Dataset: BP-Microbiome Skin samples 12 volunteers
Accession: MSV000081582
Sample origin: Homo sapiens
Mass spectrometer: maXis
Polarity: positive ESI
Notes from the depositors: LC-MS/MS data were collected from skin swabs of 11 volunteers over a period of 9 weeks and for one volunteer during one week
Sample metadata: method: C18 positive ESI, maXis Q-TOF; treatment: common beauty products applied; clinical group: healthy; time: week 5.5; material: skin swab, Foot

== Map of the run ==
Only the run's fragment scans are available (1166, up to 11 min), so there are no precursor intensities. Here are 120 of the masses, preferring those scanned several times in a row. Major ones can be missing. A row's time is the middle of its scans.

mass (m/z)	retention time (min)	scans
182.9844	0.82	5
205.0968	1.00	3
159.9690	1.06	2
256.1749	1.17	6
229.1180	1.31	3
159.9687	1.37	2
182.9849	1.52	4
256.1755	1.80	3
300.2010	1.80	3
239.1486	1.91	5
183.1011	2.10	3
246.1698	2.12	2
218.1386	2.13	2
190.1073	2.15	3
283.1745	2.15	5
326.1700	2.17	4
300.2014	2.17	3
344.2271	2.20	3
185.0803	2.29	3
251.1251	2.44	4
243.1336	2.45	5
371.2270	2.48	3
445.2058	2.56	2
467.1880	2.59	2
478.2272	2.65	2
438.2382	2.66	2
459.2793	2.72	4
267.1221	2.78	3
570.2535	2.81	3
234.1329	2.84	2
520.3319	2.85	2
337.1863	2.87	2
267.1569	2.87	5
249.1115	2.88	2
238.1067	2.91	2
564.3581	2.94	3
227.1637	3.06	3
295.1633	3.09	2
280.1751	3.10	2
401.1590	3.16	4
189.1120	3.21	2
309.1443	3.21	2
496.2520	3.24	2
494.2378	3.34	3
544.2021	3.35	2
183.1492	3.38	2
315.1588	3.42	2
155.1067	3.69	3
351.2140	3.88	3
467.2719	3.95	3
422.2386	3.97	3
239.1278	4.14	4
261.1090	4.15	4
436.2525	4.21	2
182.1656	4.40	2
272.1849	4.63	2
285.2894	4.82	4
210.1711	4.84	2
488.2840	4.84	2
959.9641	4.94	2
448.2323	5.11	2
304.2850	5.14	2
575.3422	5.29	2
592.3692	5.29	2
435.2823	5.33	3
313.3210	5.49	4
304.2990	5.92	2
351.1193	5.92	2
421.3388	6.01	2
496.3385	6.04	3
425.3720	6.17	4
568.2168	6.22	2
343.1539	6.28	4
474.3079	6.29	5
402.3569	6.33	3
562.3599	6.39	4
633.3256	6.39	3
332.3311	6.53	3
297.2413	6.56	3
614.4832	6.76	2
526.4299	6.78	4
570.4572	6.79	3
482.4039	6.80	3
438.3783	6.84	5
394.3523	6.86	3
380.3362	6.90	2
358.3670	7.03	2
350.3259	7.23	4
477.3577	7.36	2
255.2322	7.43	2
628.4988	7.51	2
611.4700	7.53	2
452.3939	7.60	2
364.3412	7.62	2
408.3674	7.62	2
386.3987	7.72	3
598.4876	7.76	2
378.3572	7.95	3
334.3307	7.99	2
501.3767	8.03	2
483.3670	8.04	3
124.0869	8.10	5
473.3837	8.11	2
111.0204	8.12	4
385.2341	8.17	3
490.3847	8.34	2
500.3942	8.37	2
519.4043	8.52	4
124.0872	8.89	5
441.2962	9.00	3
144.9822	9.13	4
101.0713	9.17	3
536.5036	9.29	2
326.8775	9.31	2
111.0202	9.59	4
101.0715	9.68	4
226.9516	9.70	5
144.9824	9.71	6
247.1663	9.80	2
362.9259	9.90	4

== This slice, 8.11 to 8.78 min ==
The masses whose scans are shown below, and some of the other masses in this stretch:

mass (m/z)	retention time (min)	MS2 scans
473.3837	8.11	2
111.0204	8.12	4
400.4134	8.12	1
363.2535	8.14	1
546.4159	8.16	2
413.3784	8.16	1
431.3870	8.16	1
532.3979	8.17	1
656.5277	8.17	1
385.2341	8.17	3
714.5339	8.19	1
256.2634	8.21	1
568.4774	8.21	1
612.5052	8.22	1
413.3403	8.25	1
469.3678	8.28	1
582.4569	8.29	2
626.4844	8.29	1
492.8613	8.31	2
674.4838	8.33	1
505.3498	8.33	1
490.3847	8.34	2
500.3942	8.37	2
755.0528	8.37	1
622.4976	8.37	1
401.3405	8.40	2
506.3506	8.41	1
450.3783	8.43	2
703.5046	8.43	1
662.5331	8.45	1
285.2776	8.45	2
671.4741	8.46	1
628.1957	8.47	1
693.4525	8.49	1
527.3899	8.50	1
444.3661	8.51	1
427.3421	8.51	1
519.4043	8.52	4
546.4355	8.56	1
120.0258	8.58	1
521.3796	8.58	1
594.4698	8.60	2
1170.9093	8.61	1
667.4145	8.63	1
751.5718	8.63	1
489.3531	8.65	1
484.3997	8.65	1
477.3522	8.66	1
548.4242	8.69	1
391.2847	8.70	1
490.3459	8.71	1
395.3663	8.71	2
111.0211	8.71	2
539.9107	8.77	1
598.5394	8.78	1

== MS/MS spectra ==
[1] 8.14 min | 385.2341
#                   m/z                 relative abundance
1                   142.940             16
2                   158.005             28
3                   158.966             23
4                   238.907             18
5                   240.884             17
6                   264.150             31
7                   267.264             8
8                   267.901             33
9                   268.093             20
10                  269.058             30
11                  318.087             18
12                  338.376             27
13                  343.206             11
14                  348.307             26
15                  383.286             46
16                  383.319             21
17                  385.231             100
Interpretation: Ion formula probably C22H34NaO4+. Another ion of the same compound would help confirm this. Much of the strong signal is not assigned to this ion.

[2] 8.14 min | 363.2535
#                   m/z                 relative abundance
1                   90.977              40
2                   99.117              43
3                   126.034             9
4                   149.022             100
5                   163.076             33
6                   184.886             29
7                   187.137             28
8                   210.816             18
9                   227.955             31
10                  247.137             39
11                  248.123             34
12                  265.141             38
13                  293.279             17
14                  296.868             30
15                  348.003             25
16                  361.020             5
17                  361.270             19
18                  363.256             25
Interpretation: Ion formula probably C22H35O4+. Much of the strong signal is not assigned to this ion.

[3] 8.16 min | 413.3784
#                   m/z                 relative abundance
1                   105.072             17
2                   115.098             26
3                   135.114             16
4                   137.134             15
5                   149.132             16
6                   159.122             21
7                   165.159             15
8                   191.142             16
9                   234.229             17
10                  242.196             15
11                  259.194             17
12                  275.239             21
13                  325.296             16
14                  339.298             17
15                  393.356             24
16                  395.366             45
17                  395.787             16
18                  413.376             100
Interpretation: Ion formula probably C29H49O+. Much of the strong signal is not assigned to this ion.

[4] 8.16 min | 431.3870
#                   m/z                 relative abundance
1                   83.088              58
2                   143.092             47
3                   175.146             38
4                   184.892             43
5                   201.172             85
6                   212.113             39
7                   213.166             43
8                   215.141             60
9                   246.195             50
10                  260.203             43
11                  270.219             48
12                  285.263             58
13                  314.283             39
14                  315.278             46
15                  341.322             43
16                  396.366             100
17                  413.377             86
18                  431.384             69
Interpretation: Ion formula probably C29H51O2+. This scan alone may not settle the call. Much of the strong signal is not assigned to this ion.

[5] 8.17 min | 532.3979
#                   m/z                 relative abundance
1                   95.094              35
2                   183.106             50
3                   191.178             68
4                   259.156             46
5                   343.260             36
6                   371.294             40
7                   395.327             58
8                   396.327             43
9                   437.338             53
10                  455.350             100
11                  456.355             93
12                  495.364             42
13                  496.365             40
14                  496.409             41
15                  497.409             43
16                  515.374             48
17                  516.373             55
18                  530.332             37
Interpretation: Ion formula probably C32H54NO5+. This scan alone may not settle the call. Much of the strong signal is not assigned to this ion.

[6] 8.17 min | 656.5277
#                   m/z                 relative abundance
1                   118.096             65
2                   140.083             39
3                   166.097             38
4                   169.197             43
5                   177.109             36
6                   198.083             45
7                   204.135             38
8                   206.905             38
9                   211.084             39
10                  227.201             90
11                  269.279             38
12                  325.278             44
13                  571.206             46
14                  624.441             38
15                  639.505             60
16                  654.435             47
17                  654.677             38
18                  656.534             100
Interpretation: Ion formula probably C34H74NO10+. This scan alone may not settle the call. Much of the strong signal is not assigned to this ion.

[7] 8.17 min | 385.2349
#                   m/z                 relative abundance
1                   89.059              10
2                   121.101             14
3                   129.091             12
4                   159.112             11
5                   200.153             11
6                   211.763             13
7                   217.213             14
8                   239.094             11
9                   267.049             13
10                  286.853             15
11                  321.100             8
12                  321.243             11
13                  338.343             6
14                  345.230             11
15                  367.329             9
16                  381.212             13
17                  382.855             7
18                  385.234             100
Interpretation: Ion formula probably C22H34NaO4+. Another ion of the same compound would help confirm this.

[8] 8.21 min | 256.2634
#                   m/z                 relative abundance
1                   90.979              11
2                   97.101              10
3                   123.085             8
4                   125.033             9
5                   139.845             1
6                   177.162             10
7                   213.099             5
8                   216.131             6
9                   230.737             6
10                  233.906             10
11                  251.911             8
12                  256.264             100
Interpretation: Ion formula probably C16H34NO+.

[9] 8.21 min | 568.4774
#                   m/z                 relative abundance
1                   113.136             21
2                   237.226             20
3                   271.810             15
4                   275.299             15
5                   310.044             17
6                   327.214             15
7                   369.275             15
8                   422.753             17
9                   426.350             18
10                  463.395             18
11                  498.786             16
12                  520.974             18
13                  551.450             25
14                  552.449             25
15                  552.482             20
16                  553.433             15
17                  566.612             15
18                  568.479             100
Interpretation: Composition C30H66NO8+; not identified further. This scan alone may not settle the call. Much of the strong signal is not assigned to this ion.

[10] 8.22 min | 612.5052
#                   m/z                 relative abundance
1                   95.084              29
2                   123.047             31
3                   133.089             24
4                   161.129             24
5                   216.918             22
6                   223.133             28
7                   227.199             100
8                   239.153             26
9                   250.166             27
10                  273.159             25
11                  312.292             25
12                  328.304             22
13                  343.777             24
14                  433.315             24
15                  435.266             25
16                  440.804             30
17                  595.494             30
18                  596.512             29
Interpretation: Ion formula probably C32H70NO9+. This scan alone may not settle the call.

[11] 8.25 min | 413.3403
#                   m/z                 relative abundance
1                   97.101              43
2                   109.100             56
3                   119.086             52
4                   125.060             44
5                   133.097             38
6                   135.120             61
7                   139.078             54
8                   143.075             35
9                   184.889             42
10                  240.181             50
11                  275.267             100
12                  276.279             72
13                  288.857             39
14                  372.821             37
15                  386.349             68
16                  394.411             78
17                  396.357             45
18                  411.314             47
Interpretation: Low-mass fragments fit 119.086 C9H11+, 97.101 C7H13+.

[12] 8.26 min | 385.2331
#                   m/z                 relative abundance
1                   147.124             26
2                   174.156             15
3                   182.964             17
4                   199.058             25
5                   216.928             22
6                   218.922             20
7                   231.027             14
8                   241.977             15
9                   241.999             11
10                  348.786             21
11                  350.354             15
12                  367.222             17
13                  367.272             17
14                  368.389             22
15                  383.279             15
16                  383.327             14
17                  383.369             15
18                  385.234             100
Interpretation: Ion formula probably C22H34NaO4+. Another ion of the same compound would help confirm this. Much of the strong signal is not assigned to this ion.

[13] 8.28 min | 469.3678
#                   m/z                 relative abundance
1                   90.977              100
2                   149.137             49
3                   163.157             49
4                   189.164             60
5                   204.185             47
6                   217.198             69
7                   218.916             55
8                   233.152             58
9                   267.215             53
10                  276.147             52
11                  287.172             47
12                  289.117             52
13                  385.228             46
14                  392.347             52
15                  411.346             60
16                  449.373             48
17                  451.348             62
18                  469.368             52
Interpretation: Ion formula probably C31H49O3+. Much of the strong signal is not assigned to this ion.

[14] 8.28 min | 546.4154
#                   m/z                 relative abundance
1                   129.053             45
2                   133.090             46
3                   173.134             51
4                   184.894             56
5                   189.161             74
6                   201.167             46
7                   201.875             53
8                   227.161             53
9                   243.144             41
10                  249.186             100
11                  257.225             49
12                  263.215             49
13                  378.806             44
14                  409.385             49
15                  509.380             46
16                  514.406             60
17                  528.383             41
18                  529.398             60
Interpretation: Ion formula probably C33H56NO5+. Much of the strong signal is not assigned to this ion.

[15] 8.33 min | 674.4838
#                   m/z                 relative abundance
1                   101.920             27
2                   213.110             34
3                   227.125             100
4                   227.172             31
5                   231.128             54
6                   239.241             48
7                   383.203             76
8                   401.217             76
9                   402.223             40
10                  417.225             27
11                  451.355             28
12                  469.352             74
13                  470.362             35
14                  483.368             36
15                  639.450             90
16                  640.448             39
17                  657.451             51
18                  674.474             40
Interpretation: Neutral losses: H2O + NH3 to 639.450.

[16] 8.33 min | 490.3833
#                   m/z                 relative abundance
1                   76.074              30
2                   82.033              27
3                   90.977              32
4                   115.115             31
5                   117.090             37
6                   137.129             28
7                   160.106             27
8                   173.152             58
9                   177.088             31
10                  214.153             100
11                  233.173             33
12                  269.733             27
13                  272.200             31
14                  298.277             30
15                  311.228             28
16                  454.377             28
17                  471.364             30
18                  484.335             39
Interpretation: Low-mass fragments fit 76.074 C3H10NO+.

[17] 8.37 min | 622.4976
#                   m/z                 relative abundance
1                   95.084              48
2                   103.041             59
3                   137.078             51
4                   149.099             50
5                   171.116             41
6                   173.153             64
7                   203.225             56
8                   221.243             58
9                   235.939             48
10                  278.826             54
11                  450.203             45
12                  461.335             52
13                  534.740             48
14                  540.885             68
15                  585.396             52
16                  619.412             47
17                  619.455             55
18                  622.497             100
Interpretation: Ion formula probably C35H69NNaO6+. Another ion of the same compound would help confirm this. Much of the strong signal is not assigned to this ion.

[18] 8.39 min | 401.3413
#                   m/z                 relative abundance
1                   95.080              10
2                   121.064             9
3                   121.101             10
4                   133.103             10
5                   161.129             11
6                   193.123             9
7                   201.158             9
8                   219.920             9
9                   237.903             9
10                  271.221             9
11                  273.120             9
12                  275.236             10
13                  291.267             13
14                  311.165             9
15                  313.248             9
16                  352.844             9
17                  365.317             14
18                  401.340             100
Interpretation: Ion formula probably C27H45O2+.

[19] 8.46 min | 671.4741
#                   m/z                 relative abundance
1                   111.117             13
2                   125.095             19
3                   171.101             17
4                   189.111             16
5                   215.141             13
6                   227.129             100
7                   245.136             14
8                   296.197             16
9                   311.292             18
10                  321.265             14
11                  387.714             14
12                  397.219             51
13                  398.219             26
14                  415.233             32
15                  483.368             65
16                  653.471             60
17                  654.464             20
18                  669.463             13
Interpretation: Low-mass fragments fit 111.117 C8H15+.

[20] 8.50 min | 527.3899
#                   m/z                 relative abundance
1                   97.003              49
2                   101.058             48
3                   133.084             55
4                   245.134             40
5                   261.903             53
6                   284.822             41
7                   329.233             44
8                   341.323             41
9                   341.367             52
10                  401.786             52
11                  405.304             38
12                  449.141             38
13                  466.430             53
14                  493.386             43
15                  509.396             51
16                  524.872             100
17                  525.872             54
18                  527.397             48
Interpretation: No annotation.

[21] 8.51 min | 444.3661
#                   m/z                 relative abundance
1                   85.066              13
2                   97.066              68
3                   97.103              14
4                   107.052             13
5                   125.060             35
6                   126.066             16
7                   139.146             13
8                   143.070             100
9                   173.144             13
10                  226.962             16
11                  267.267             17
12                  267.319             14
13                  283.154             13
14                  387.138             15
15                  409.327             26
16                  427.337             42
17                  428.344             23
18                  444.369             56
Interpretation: Ion formula probably C25H50NO5+. This scan alone may not settle the call.

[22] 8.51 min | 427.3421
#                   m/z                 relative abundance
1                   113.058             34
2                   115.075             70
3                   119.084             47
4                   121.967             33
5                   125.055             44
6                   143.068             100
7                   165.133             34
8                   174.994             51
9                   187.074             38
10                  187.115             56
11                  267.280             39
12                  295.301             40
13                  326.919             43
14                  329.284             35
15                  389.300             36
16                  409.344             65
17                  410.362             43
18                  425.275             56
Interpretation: Ion formula probably C25H47O5+. Much of the strong signal is not assigned to this ion.

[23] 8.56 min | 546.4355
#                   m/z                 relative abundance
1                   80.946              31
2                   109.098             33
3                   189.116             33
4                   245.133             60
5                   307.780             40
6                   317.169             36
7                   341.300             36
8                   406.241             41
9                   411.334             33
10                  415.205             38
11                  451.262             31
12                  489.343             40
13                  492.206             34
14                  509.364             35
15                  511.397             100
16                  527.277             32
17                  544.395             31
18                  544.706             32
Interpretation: Neutral losses: H2O + NH3 to 511.397.

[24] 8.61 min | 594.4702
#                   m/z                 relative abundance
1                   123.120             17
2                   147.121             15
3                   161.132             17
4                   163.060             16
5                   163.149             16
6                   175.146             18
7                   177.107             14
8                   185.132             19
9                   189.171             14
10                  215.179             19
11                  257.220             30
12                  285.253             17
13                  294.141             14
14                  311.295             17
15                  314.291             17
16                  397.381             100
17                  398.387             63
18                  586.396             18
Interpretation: Tentatively Daucosterol, CCC(CCC(C)C1CCC2C3CC=C4CC(OC5OC(CO)C(O)C(O)C5O)CCC4(C)C3CCC12C)C(C)C or a related isomer (C35H60O6, [M+NH4]+). Likely class: Steroids and steroid derivatives.
Fragment ions: 161.132: C12H17+; 163.060: C6H11O5+; 163.149: C12H19+; 175.146: C13H19+; 185.132: C14H17+; 215.179: C16H23+; 311.295: C20H39O2+; 397.381: C29H49+
Ranked candidates for C35H60O6 [M+NH4]+: Daucosterol, CCC(CCC(C)C1CCC2C3CC=C4CC(OC5OC(CO)C(O)C(O)C5O)CCC4(C)C3CCC12C)C(C)C 25%; not listed 75%

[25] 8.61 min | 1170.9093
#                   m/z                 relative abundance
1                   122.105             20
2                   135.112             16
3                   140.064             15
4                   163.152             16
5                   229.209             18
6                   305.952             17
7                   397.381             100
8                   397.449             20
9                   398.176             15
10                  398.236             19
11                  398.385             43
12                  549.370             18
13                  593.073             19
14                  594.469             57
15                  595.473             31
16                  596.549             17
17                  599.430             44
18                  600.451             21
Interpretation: Elutes with scan 24, and the two masses fit one molecule, C35H60O6, as [M+NH4]+ there and [2M+NH4]+ here. So this ion is probably C70H124NO12+.

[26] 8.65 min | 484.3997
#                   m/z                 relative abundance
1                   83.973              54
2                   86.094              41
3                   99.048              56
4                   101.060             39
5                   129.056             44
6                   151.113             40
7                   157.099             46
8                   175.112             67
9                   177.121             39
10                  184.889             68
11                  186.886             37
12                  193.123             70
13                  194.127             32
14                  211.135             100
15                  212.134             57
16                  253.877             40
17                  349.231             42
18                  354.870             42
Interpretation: Ion formula probably C28H54NO5+. Much of the strong signal is not assigned to this ion.

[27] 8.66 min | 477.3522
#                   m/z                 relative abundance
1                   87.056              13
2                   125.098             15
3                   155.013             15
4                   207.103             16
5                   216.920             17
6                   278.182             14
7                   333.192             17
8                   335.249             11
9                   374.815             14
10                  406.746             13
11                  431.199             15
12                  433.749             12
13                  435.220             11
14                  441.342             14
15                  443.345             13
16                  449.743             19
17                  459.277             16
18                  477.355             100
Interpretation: Ion formula probably C27H50NaO5+. Another ion of the same compound would help confirm this. Much of the strong signal is not assigned to this ion.

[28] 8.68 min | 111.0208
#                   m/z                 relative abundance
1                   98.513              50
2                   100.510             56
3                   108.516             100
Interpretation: Ion formula probably C2H8O3P+. This scan alone may not settle the call. Much of the strong signal is not assigned to this ion.

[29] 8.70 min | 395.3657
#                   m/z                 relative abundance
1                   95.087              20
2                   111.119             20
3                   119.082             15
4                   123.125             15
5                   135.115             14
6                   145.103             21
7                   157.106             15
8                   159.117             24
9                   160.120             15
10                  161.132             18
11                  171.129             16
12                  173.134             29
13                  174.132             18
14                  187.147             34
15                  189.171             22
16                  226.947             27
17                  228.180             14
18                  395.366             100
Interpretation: Ion formula probably C29H47+. This scan alone may not settle the call. Much of the strong signal is not assigned to this ion.

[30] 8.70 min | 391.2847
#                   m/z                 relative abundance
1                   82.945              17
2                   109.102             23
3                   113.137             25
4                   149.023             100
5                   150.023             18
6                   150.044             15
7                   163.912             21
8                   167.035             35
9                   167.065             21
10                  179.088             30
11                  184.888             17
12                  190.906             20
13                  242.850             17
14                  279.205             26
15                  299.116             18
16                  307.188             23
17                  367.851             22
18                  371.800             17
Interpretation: Composition C24H39O4+; not identified further. Much of the strong signal is not assigned to this ion.

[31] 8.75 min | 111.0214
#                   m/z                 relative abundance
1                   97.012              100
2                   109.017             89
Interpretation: Ion formula probably C2H8O3P+. This scan alone may not settle the call.

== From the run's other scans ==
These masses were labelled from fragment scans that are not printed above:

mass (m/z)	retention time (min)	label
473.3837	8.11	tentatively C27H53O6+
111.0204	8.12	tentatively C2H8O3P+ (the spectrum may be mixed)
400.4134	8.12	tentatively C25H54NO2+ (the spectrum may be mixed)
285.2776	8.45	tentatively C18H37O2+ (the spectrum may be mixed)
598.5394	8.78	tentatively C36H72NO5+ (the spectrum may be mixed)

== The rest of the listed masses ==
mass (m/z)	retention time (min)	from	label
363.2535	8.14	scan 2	tentatively C22H35O4+ (the spectrum may be mixed)
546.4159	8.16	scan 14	tentatively C33H56NO5+ (the spectrum may be mixed)
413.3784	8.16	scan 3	tentatively C29H49O+ (the spectrum may be mixed)
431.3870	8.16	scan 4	tentatively C29H51O2+ (the spectrum may be mixed)
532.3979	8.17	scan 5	tentatively C32H54NO5+ (the spectrum may be mixed)
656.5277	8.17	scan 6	tentatively C34H74NO10+ (the spectrum may be mixed)
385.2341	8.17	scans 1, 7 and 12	tentatively C22H34NaO4+ (the spectrum may be mixed)
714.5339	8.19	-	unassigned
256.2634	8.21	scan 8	tentatively C16H34NO+
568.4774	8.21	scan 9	probably C30H66NO8+ (the spectrum may be mixed)
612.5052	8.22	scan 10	tentatively C32H70NO9+
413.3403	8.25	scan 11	unassigned
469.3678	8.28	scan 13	tentatively C31H49O3+ (the spectrum may be mixed)
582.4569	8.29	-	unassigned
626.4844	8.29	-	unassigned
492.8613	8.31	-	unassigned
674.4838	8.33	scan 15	unassigned
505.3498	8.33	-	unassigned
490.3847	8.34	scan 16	unassigned
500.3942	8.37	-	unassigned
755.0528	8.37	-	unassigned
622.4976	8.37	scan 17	tentatively C35H69NNaO6+ (the spectrum may be mixed)
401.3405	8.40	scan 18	tentatively C27H45O2+
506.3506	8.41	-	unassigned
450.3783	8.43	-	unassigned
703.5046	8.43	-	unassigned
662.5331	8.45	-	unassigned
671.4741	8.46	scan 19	unassigned
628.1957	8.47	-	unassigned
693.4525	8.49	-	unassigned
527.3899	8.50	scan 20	unassigned
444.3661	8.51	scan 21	tentatively C25H50NO5+
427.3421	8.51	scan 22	tentatively C25H47O5+ (the spectrum may be mixed)
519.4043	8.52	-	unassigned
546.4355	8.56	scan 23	unassigned
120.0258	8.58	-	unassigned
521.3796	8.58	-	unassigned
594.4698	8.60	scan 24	tentatively Daucosterol or an isomer, C35H60O6 [M+NH4]+
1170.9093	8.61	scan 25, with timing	probably [2M+NH4]+ of the molecule that gives 594.4698 (tentatively Daucosterol or an isomer)
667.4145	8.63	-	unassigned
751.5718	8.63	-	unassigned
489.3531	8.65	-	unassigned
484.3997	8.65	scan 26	tentatively C28H54NO5+ (the spectrum may be mixed)
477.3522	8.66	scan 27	tentatively C27H50NaO5+ (the spectrum may be mixed)
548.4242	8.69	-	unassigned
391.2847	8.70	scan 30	probably C24H39O4+ (the spectrum may be mixed)
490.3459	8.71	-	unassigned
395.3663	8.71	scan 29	tentatively C29H47+ (the spectrum may be mixed)
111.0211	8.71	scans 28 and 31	tentatively C2H8O3P+ (the spectrum may be mixed)
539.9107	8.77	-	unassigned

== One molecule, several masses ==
- At 8.60 min, 2 masses probably come from one molecule, tentatively Daucosterol or an isomer (C35H60O6): 594.4698 [M+NH4]+ and 1170.9093 [2M+NH4]+.